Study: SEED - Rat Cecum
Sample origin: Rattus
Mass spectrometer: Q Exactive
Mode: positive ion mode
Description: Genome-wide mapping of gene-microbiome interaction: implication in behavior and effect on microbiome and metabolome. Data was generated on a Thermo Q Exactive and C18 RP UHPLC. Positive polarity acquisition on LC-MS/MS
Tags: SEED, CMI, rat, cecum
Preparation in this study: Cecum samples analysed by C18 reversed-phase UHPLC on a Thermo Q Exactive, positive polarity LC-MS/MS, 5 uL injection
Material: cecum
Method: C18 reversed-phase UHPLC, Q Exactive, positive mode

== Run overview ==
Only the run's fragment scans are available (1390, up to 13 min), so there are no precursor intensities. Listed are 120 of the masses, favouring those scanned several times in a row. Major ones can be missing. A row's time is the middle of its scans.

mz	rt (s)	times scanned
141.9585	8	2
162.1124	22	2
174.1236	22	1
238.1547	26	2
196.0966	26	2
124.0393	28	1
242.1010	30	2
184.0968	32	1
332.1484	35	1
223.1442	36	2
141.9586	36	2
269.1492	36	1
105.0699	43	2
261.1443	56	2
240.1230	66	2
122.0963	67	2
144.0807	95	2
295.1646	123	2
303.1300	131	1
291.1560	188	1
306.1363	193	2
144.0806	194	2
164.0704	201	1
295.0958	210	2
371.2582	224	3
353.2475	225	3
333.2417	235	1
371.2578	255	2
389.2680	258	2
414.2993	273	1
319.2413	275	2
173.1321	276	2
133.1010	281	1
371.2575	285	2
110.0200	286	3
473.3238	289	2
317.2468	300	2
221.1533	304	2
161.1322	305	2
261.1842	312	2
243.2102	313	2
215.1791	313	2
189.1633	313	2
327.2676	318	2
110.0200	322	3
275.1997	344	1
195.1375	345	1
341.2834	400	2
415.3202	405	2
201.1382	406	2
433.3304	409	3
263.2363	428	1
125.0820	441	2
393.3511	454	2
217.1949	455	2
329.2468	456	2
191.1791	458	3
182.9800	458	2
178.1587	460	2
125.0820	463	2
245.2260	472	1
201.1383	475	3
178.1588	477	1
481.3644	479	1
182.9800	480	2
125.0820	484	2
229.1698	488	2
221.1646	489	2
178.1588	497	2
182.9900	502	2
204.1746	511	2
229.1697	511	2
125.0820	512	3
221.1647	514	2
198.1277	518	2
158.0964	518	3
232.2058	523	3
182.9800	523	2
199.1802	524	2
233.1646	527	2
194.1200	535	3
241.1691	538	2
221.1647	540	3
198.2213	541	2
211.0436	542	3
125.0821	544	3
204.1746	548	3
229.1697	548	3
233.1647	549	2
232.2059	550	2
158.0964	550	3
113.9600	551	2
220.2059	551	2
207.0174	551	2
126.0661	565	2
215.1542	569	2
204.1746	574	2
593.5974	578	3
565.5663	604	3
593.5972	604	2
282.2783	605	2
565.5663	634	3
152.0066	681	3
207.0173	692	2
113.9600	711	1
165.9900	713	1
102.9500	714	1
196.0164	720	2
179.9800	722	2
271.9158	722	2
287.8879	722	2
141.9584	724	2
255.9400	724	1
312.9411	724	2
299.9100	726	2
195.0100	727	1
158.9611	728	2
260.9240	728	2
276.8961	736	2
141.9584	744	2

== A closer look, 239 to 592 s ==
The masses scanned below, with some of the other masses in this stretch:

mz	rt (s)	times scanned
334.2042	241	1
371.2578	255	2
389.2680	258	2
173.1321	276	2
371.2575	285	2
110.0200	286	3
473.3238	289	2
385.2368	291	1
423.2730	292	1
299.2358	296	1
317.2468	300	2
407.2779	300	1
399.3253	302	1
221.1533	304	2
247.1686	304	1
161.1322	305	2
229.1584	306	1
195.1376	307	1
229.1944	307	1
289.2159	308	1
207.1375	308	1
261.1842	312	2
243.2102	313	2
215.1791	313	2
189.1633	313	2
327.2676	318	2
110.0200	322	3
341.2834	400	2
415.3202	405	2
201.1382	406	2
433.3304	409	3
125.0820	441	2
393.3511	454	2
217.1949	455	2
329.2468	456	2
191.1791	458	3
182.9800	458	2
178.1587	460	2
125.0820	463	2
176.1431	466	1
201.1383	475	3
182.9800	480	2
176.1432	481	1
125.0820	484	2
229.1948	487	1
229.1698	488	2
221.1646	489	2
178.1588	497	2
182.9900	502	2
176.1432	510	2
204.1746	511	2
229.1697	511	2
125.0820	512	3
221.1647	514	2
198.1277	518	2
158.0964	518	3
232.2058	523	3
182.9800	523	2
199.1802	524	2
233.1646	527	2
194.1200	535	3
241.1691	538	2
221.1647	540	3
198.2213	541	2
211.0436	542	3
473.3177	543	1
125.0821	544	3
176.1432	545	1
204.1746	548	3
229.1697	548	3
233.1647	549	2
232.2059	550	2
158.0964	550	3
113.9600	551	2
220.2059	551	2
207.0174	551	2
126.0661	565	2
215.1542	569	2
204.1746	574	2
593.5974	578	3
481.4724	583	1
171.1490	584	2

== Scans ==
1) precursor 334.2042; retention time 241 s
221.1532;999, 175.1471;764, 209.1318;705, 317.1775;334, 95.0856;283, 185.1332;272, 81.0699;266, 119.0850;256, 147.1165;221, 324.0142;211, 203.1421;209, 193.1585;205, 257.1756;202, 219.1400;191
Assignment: Tentative composition C16H32NO4S+.
Annotated peaks:
m/z 81.0699 C6H9+
m/z 95.0856 C7H11+
m/z 119.0850 C9H11+
m/z 147.1165 C11H15+
m/z 175.1471 C13H19+
m/z 185.1332 C14H17+
m/z 193.1585 C13H21O+
m/z 203.1421 C14H19O+
m/z 221.1532 C14H21O2+
m/z 317.1775 C16H29O4S+

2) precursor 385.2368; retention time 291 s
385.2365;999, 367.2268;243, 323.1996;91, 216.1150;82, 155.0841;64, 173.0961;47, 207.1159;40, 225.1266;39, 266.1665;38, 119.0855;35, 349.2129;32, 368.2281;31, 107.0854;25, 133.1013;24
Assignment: Ion formula C24H33O4+; adduct and structure open.
Annotated peaks:
m/z 107.0854 C8H11+
m/z 119.0855 C9H11+
m/z 133.1013 C10H13+
m/z 173.0961 C12H13O+
m/z 207.1159 C16H15+
m/z 216.1150 C14H16O2+•
m/z 225.1266 C16H17O+
m/z 266.1665 C19H22O+•
m/z 323.1996 C22H27O2+
m/z 367.2268 C24H31O3+
m/z 385.2365 precursor

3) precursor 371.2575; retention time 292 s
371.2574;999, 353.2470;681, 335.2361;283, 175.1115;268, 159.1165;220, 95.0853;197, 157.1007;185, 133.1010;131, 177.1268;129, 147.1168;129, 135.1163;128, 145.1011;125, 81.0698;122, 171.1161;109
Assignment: Ion formula C24H35O3+; adduct and structure open.
Annotated peaks:
m/z 81.0698 C6H9+
m/z 95.0853 C7H11+
m/z 133.1010 C10H13+
m/z 135.1163 C10H15+
m/z 145.1011 C11H13+
m/z 147.1168 C11H15+
m/z 157.1007 C12H13+
m/z 159.1165 C12H15+
m/z 171.1161 C13H15+
m/z 175.1115 C12H15O+
m/z 177.1268 C12H17O+
m/z 335.2361 C24H31O+
m/z 353.2470 C24H33O2+
m/z 371.2574 precursor

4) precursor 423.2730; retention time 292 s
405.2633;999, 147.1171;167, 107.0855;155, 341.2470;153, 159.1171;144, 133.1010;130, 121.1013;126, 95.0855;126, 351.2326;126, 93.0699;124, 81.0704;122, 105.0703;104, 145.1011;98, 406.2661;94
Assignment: Tentative composition C24H39O6+.
Annotated peaks:
m/z 81.0704 C6H9+
m/z 93.0699 C7H9+
m/z 95.0855 C7H11+
m/z 105.0703 C8H9+
m/z 107.0855 C8H11+
m/z 121.1013 C9H13+
m/z 133.1010 C10H13+
m/z 145.1011 C11H13+
m/z 147.1171 C11H15+
m/z 159.1171 C12H15+
m/z 341.2470 C23H33O2+
m/z 351.2326 C24H31O2+
m/z 405.2633 C24H37O5+

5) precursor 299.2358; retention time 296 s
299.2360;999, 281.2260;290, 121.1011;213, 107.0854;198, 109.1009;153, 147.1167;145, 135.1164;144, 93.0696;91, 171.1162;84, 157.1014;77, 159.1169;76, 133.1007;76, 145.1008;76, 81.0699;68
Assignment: Ion formula C21H31O+; adduct and structure open.
Annotated peaks:
m/z 81.0699 C6H9+
m/z 93.0696 C7H9+
m/z 107.0854 C8H11+
m/z 109.1009 C8H13+
m/z 121.1011 C9H13+
m/z 133.1007 C10H13+
m/z 135.1164 C10H15+
m/z 145.1008 C11H13+
m/z 147.1167 C11H15+
m/z 157.1014 C12H13+
m/z 159.1169 C12H15+
m/z 171.1162 C13H15+
m/z 281.2260 C21H29+
m/z 299.2360 precursor

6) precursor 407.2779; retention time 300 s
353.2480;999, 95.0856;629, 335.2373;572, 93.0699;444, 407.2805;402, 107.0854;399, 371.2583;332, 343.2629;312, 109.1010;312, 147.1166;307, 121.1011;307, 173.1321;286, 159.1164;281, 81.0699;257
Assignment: Ion C24H39O5+, likely [M+H]+ of C24H38O5; structure open.
Structure candidates for C24H38O5 [M+H]+, most likely first:
0.14 CC(CCC(=O)O)C1CCC2C3C(=O)C(O)C4CC(O)CCC4(C)C3CCC12C
0.06 3alpha,12beta-Dihydroxy-11-oxo-5beta-cholan-24-oic Acid, CC(CCC(=O)O)C1CCC2C3CCC4CC(O)CCC4(C)C3C(=O)C(O)C12C
0.04 7-Ketodeoxycholic acid, CC(CCC(=O)O)C1CCC2C3C(=O)CC4CC(O)CCC4(C)C3CC(O)C12C
0.04 CC(CCC(=O)O)C1CCC2C3CCC4CC(O)CCC4(C)C3CC(=O)OC12C
0.72 none of these
Annotated peaks:
m/z 81.0699 C6H9+
m/z 93.0699 C7H9+
m/z 95.0856 C7H11+
m/z 107.0854 C8H11+
m/z 109.1010 C8H13+
m/z 121.1011 C9H13+
m/z 147.1166 C11H15+
m/z 159.1164 C12H15+
m/z 173.1321 C13H17+
m/z 335.2373 C24H31O+
m/z 343.2629 C23H35O2+
m/z 353.2480 C24H33O2+
m/z 371.2583 C24H35O3+
m/z 407.2805 precursor

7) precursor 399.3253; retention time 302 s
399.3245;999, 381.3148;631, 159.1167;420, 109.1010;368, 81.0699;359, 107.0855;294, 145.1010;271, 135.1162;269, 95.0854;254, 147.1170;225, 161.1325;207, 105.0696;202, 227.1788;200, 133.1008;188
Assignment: Ion formula C27H43O2+; adduct and structure open. Likely class: Steroids and steroid derivatives.
Annotated peaks:
m/z 81.0699 C6H9+
m/z 95.0854 C7H11+
m/z 105.0696 C8H9+
m/z 107.0855 C8H11+
m/z 109.1010 C8H13+
m/z 133.1008 C10H13+
m/z 135.1162 C10H15+
m/z 145.1010 C11H13+
m/z 147.1170 C11H15+
m/z 159.1167 C12H15+
m/z 161.1325 C12H17+
m/z 227.1788 C17H23+
m/z 381.3148 C27H41O+
m/z 399.3245 precursor

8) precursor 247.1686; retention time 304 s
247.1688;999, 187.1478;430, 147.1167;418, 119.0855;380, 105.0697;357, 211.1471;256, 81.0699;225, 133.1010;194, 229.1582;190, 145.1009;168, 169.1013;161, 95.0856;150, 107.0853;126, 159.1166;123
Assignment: Ion formula C16H23O2+; adduct and structure open.
Annotated peaks:
m/z 81.0699 C6H9+
m/z 95.0856 C7H11+
m/z 105.0697 C8H9+
m/z 107.0853 C8H11+
m/z 119.0855 C9H11+
m/z 133.1010 C10H13+
m/z 145.1009 C11H13+
m/z 147.1167 C11H15+
m/z 159.1166 C12H15+
m/z 169.1013 C13H13+
m/z 187.1478 C14H19+
m/z 211.1471 C16H19+
m/z 229.1582 C16H21O+
m/z 247.1688 precursor

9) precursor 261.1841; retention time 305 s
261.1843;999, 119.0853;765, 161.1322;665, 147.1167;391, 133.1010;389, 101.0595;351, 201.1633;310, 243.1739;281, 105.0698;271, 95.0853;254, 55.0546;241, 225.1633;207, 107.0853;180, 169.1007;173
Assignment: Ion formula C17H25O2+; adduct and structure open.
Annotated peaks:
m/z 55.0546 C4H7+
m/z 95.0853 C7H11+
m/z 101.0595 C5H9O2+
m/z 105.0698 C8H9+
m/z 107.0853 C8H11+
m/z 119.0853 C9H11+
m/z 133.1010 C10H13+
m/z 147.1167 C11H15+
m/z 161.1322 C12H17+
m/z 201.1633 C15H21+
m/z 225.1633 C17H21+
m/z 243.1739 C17H23O+
m/z 261.1843 precursor

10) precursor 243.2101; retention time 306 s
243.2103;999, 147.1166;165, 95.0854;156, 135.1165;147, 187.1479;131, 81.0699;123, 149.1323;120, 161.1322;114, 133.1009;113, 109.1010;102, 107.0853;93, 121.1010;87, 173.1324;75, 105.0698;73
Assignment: Ion formula C18H27+; adduct and structure open.
Annotated peaks:
m/z 81.0699 C6H9+
m/z 95.0854 C7H11+
m/z 105.0698 C8H9+
m/z 107.0853 C8H11+
m/z 109.1010 C8H13+
m/z 121.1010 C9H13+
m/z 133.1009 C10H13+
m/z 135.1165 C10H15+
m/z 147.1166 C11H15+
m/z 149.1323 C11H17+
m/z 161.1322 C12H17+
m/z 173.1324 C13H17+
m/z 187.1479 C14H19+
m/z 243.2103 precursor

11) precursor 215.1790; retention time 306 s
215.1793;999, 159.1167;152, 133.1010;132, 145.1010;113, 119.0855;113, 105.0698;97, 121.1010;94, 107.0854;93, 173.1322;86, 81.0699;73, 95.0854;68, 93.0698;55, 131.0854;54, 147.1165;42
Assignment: Ion formula C16H23+; adduct and structure open.
Annotated peaks:
m/z 81.0699 C6H9+
m/z 93.0698 C7H9+
m/z 95.0854 C7H11+
m/z 105.0698 C8H9+
m/z 107.0854 C8H11+
m/z 119.0855 C9H11+
m/z 121.1010 C9H13+
m/z 131.0854 C10H11+
m/z 133.1010 C10H13+
m/z 145.1010 C11H13+
m/z 147.1165 C11H15+
m/z 159.1167 C12H15+
m/z 173.1322 C13H17+
m/z 215.1793 precursor

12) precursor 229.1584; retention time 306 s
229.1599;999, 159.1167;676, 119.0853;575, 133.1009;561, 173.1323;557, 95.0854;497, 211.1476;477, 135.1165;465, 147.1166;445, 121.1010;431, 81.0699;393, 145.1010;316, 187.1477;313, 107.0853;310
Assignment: Ion formula C16H21O+; adduct and structure open.
Annotated peaks:
m/z 81.0699 C6H9+
m/z 95.0854 C7H11+
m/z 107.0853 C8H11+
m/z 119.0853 C9H11+
m/z 121.1010 C9H13+
m/z 133.1009 C10H13+
m/z 135.1165 C10H15+
m/z 145.1010 C11H13+
m/z 147.1166 C11H15+
m/z 159.1167 C12H15+
m/z 173.1323 C13H17+
m/z 187.1477 C14H19+
m/z 211.1476 C16H19+
m/z 229.1599 precursor

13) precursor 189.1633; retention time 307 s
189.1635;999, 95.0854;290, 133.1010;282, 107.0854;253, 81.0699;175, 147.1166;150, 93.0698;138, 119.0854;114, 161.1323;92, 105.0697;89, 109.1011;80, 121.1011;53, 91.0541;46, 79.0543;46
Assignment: Ion formula C14H21+; adduct and structure open.
Annotated peaks:
m/z 79.0543 C6H7+
m/z 81.0699 C6H9+
m/z 91.0541 C7H7+
m/z 93.0698 C7H9+
m/z 95.0854 C7H11+
m/z 105.0697 C8H9+
m/z 107.0854 C8H11+
m/z 109.1011 C8H13+
m/z 119.0854 C9H11+
m/z 121.1011 C9H13+
m/z 133.1010 C10H13+
m/z 147.1166 C11H15+
m/z 161.1323 C12H17+
m/z 189.1635 precursor

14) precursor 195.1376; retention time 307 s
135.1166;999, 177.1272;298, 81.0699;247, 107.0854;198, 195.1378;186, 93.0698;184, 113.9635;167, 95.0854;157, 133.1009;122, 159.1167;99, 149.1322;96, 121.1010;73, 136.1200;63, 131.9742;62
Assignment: Ion formula C12H19O2+; adduct and structure open.
Annotated peaks:
m/z 81.0699 C6H9+
m/z 93.0698 C7H9+
m/z 95.0854 C7H11+
m/z 107.0854 C8H11+
m/z 121.1010 C9H13+
m/z 133.1009 C10H13+
m/z 135.1166 C10H15+
m/z 149.1322 C11H17+
m/z 159.1167 C12H15+
m/z 177.1272 C12H17O+
m/z 195.1378 precursor

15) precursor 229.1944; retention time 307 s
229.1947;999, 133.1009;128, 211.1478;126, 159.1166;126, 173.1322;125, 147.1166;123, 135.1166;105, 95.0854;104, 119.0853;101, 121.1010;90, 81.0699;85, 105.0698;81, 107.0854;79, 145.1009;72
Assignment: Ion formula C17H25+; adduct and structure open.
Structure candidates for C17H26O [M+H-H2O]+, most likely first:
0.05 O=C1CCC2C1CCC1C3CCCCC3CCC21
0.05 2,5-di(cyclohexylidene)cyclopentan-1-ol, OC1C(=C2CCCCC2)CCC1=C1CCCCC1
0.05 1-(2,6,10-trimethylcyclododeca-2,5,9-trien-1-yl)ethanone, CC(=O)C1CCC(C)=CCCC(C)=CCC=C1C
0.85 none of these
Annotated peaks:
m/z 81.0699 C6H9+
m/z 95.0854 C7H11+
m/z 105.0698 C8H9+
m/z 107.0854 C8H11+
m/z 119.0853 C9H11+
m/z 121.1010 C9H13+
m/z 133.1009 C10H13+
m/z 135.1166 C10H15+
m/z 145.1009 C11H13+
m/z 147.1166 C11H15+
m/z 159.1166 C12H15+
m/z 173.1322 C13H17+
m/z 229.1947 precursor

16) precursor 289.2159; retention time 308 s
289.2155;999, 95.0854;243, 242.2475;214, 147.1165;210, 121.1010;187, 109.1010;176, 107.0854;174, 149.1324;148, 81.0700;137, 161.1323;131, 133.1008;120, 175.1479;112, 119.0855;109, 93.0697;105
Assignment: Ion formula C19H29O2+; adduct and structure open.
Annotated peaks:
m/z 81.0700 C6H9+
m/z 93.0697 C7H9+
m/z 95.0854 C7H11+
m/z 107.0854 C8H11+
m/z 109.1010 C8H13+
m/z 119.0855 C9H11+
m/z 121.1010 C9H13+
m/z 133.1008 C10H13+
m/z 147.1165 C11H15+
m/z 149.1324 C11H17+
m/z 161.1323 C12H17+
m/z 175.1479 C13H19+
m/z 289.2155 precursor

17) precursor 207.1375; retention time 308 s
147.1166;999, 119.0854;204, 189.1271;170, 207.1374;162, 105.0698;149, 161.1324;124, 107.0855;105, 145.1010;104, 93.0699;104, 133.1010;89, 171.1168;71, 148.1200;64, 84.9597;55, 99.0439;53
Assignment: Ion formula C13H19O2+; adduct and structure open.
Annotated peaks:
m/z 93.0699 C7H9+
m/z 99.0439 C5H7O2+
m/z 105.0698 C8H9+
m/z 107.0855 C8H11+
m/z 119.0854 C9H11+
m/z 133.1010 C10H13+
m/z 145.1010 C11H13+
m/z 147.1166 C11H15+
m/z 161.1324 C12H17+
m/z 171.1168 C13H15+
m/z 189.1271 C13H17O+
m/z 207.1374 precursor

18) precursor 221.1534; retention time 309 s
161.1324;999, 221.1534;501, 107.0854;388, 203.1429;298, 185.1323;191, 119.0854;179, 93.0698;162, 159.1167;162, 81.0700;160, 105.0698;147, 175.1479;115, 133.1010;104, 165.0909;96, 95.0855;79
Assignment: Ion C14H21O2+, likely [M+H]+ of C14H20O2; structure open.
Annotated peaks:
m/z 81.0700 C6H9+
m/z 93.0698 C7H9+
m/z 95.0855 C7H11+
m/z 105.0698 C8H9+
m/z 107.0854 C8H11+
m/z 119.0854 C9H11+
m/z 133.1010 C10H13+
m/z 159.1167 C12H15+
m/z 161.1324 C12H17+
m/z 165.0909 C10H13O2+
m/z 175.1479 C13H19+
m/z 185.1323 C14H17+
m/z 203.1429 C14H19O+
m/z 221.1534 precursor

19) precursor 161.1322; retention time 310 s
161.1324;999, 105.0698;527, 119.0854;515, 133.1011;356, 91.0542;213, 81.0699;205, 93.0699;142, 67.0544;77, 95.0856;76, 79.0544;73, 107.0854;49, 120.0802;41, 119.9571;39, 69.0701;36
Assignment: Ion formula C12H17+; adduct and structure open.
Annotated peaks:
m/z 67.0544 C5H7+
m/z 69.0701 C5H9+
m/z 79.0544 C6H7+
m/z 81.0699 C6H9+
m/z 91.0542 C7H7+
m/z 93.0699 C7H9+
m/z 95.0856 C7H11+
m/z 105.0698 C8H9+
m/z 107.0854 C8H11+
m/z 119.0854 C9H11+
m/z 133.1011 C10H13+
m/z 161.1324 precursor

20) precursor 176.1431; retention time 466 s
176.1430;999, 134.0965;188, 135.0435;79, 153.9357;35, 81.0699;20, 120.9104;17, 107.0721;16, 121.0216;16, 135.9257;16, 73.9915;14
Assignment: Ion formula C12H18N+; adduct and structure open.
Annotated peaks:
m/z 81.0699 C6H9+
m/z 134.0965 C9H12N+
m/z 176.1430 precursor

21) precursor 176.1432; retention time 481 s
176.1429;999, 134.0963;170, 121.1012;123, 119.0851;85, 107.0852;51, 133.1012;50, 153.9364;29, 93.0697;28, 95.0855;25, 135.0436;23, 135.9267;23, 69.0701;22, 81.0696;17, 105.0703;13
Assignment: Ion formula C12H18N+; adduct and structure open.
Annotated peaks:
m/z 69.0701 C5H9+
m/z 81.0696 C6H9+
m/z 93.0697 C7H9+
m/z 95.0855 C7H11+
m/z 105.0703 C8H9+
m/z 107.0852 C8H11+
m/z 119.0851 C9H11+
m/z 121.1012 C9H13+
m/z 133.1012 C10H13+
m/z 134.0963 C9H12N+
m/z 176.1429 precursor

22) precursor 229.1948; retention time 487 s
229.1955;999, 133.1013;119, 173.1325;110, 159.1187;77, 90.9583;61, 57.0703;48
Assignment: Ion formula C17H25+; adduct and structure open.
Annotated peaks:
m/z 57.0703 C4H9+
m/z 133.1013 C10H13+
m/z 173.1325 C13H17+
m/z 229.1955 precursor

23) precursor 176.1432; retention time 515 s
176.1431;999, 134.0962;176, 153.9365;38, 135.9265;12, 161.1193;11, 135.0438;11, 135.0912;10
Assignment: Ion formula C12H18N+; adduct and structure open.
Annotated peaks:
m/z 134.0962 C9H12N+
m/z 176.1431 precursor

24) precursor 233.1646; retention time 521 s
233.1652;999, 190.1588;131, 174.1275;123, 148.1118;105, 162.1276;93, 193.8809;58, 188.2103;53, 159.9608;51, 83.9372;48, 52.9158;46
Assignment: Ion formula C14H21N2O+; adduct and structure open.
Annotated peaks:
m/z 148.1118 C10H14N+
m/z 162.1276 C11H16N+
m/z 174.1275 C12H16N+
m/z 190.1588 C13H20N+
m/z 233.1652 precursor

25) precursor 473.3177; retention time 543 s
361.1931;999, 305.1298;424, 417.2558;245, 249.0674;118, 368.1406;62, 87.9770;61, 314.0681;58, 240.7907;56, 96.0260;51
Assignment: Ion C29H46O3P+, likely [M+H]+ of C29H45O3P; structure open.
Structure candidates for C29H45O3P [M+H]+, most likely first:
0.25 CC(C)(C)c1ccc(OP(C)(=O)Oc2ccc(C(C)(C)C)cc2C(C)(C)C)c(C(C)(C)C)c1
0.14 bis(2,4-ditert-butylphenyl) methyl phosphite, COP(Oc1ccc(C(C)(C)C)cc1C(C)(C)C)Oc1ccc(C(C)(C)C)cc1C(C)(C)C
0.11 Cc1cc(C(C)(C)C)c(OP(O)Oc2ccc(C(C)(C)C)cc2C(C)(C)C)c(C(C)(C)C)c1
0.50 none of these
Annotated peaks:
m/z 249.0674 C13H14O3P+
m/z 305.1298 C17H22O3P+
m/z 361.1931 C21H30O3P+
m/z 417.2558 C25H38O3P+

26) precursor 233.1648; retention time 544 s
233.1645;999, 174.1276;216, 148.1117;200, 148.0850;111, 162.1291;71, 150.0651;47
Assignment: Ion formula C14H21N2O+; adduct and structure open.
Annotated peaks:
m/z 148.1117 C10H14N+
m/z 174.1276 C12H16N+
m/z 233.1645 precursor

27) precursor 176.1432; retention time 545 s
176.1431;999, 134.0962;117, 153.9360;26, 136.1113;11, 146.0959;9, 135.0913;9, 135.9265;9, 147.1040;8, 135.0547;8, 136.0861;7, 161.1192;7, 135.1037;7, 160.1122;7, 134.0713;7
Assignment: Ion formula C12H18N+; adduct and structure open.
Annotated peaks:
m/z 134.0962 C9H12N+
m/z 136.1113 C9H14N+
m/z 146.0959 C10H12N+
m/z 160.1122 C11H14N+
m/z 176.1431 precursor

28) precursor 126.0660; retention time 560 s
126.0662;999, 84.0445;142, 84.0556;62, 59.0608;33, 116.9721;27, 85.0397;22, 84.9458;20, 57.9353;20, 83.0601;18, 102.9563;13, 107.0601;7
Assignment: Ion C5H8N3O+, likely [M+H]+ of C5H7N3O; structure open.
Structure candidates for C5H7N3O [M+H]+, most likely first:
0.48 2-amino-4-hydroxy-6-methylpyrimidine, Cc1cc(O)nc(N)n1
0.52 none of these
Annotated peaks:
m/z 59.0608 C2H7N2+
m/z 83.0601 C4H7N2+
m/z 84.0445 C4H6NO+
m/z 84.0556 C3H6N3+
m/z 85.0397 C3H5N2O+
m/z 126.0662 precursor

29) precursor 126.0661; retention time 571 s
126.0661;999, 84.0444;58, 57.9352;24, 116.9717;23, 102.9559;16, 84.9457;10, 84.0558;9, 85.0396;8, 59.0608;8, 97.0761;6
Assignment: Ion C5H8N3O+, likely [M+H]+ of C5H7N3O; structure open.
Structure candidates for C5H7N3O [M+H]+, most likely first:
0.48 2-amino-4-hydroxy-6-methylpyrimidine, Cc1cc(O)nc(N)n1
0.52 none of these
Annotated peaks:
m/z 59.0608 C2H7N2+
m/z 84.0444 C4H6NO+
m/z 84.0558 C3H6N3+
m/z 85.0396 C3H5N2O+
m/z 126.0661 precursor

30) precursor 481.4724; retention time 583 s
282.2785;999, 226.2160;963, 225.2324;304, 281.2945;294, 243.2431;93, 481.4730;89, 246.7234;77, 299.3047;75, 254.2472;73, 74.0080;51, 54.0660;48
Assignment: Ion C30H61N2O2+, likely [M+H]+ of C30H60N2O2; structure open.
Structure candidates for C30H60N2O2 [M+H]+, most likely first:
0.18 CCCCCCCCCCCCCCCC(=O)NCCNC(=O)CCCCCCCCCCC (in silico)
0.82 none of these
Annotated peaks:
m/z 225.2324 C14H29N2+
m/z 226.2160 C14H28NO+
m/z 243.2431 C14H31N2O+
m/z 254.2472 C16H32NO+
m/z 281.2945 C18H37N2+
m/z 282.2785 C18H36NO+
m/z 299.3047 C18H39N2O+
m/z 481.4730 precursor

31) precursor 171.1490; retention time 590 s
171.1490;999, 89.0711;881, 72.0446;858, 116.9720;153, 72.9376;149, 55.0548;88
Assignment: Ion C9H19N2O+, likely [M+H]+ of C9H18N2O; structure open.
Structure candidates for C9H18N2O [M+H]+, most likely first:
0.44 3-Cyclohexyl-1,1-dimethylurea, CN(C)C(=O)NC1CCCCC1
0.04 1,1-dimethyl-3-(3-methylcyclopentyl)urea, CC1CCC(NC(=O)N(C)C)C1
0.52 none of these
Annotated peaks:
m/z 55.0548 C4H7+
m/z 72.0446 C3H6NO+
m/z 89.0711 C3H9N2O+
m/z 171.1490 precursor

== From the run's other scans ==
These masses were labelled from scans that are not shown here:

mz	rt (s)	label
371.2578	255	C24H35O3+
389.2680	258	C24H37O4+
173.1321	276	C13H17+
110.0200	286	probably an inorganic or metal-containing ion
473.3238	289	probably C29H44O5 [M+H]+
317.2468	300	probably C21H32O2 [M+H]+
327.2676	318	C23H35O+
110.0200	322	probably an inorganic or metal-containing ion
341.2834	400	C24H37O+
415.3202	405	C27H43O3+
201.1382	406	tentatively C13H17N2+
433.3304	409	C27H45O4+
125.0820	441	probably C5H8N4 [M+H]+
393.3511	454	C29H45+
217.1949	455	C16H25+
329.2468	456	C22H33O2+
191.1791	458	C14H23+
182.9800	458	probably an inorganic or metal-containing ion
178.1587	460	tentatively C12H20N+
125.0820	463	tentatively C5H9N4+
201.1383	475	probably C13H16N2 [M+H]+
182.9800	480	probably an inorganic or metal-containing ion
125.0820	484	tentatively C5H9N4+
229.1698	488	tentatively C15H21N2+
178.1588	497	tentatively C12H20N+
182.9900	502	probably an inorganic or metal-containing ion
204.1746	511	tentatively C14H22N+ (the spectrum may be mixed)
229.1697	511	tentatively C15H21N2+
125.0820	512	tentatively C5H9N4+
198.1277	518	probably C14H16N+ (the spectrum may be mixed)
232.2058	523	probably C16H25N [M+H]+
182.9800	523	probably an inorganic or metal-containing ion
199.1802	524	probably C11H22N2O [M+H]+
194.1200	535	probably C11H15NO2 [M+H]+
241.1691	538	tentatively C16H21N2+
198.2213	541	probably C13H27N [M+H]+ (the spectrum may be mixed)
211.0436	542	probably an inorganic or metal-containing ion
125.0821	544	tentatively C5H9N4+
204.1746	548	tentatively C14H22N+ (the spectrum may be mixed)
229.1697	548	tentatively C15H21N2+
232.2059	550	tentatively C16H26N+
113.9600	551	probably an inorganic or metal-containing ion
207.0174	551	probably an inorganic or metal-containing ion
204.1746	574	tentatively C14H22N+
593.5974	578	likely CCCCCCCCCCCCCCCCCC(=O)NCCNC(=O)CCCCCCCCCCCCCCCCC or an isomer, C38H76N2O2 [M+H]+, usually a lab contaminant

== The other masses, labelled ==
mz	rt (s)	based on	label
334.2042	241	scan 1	tentatively C16H32NO4S+
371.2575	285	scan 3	C24H35O3+
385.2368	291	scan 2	C24H33O4+
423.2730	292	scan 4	tentatively C24H39O6+
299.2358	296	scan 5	C21H31O+
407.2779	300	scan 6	probably C24H38O5 [M+H]+
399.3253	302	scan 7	C27H43O2+
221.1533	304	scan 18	probably C14H20O2 [M+H]+
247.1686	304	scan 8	C16H23O2+
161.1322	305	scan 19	C12H17+
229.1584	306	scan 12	C16H21O+
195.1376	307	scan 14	C12H19O2+
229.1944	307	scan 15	C17H25+
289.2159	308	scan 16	C19H29O2+
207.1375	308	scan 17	C13H19O2+
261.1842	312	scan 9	C17H25O2+
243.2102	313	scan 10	C18H27+
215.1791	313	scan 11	C16H23+
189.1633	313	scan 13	C14H21+
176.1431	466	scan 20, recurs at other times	C12H18N+ (perhaps background, or a peak's tail)
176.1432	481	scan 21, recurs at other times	C12H18N+ (perhaps background, or a peak's tail)
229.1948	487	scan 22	C17H25+
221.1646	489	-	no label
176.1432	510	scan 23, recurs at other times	C12H18N+ (perhaps background, or a peak's tail)
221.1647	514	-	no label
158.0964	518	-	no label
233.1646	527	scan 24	C14H21N2O+
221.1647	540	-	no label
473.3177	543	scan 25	probably C29H45O3P [M+H]+
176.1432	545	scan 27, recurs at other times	C12H18N+ (perhaps background, or a peak's tail)
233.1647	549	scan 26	C14H21N2O+
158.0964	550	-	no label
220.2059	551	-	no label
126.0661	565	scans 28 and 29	probably C5H7N3O [M+H]+
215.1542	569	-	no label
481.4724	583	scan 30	probably C30H60N2O2 [M+H]+
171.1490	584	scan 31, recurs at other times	probably C9H18N2O [M+H]+ (perhaps background, or a peak's tail)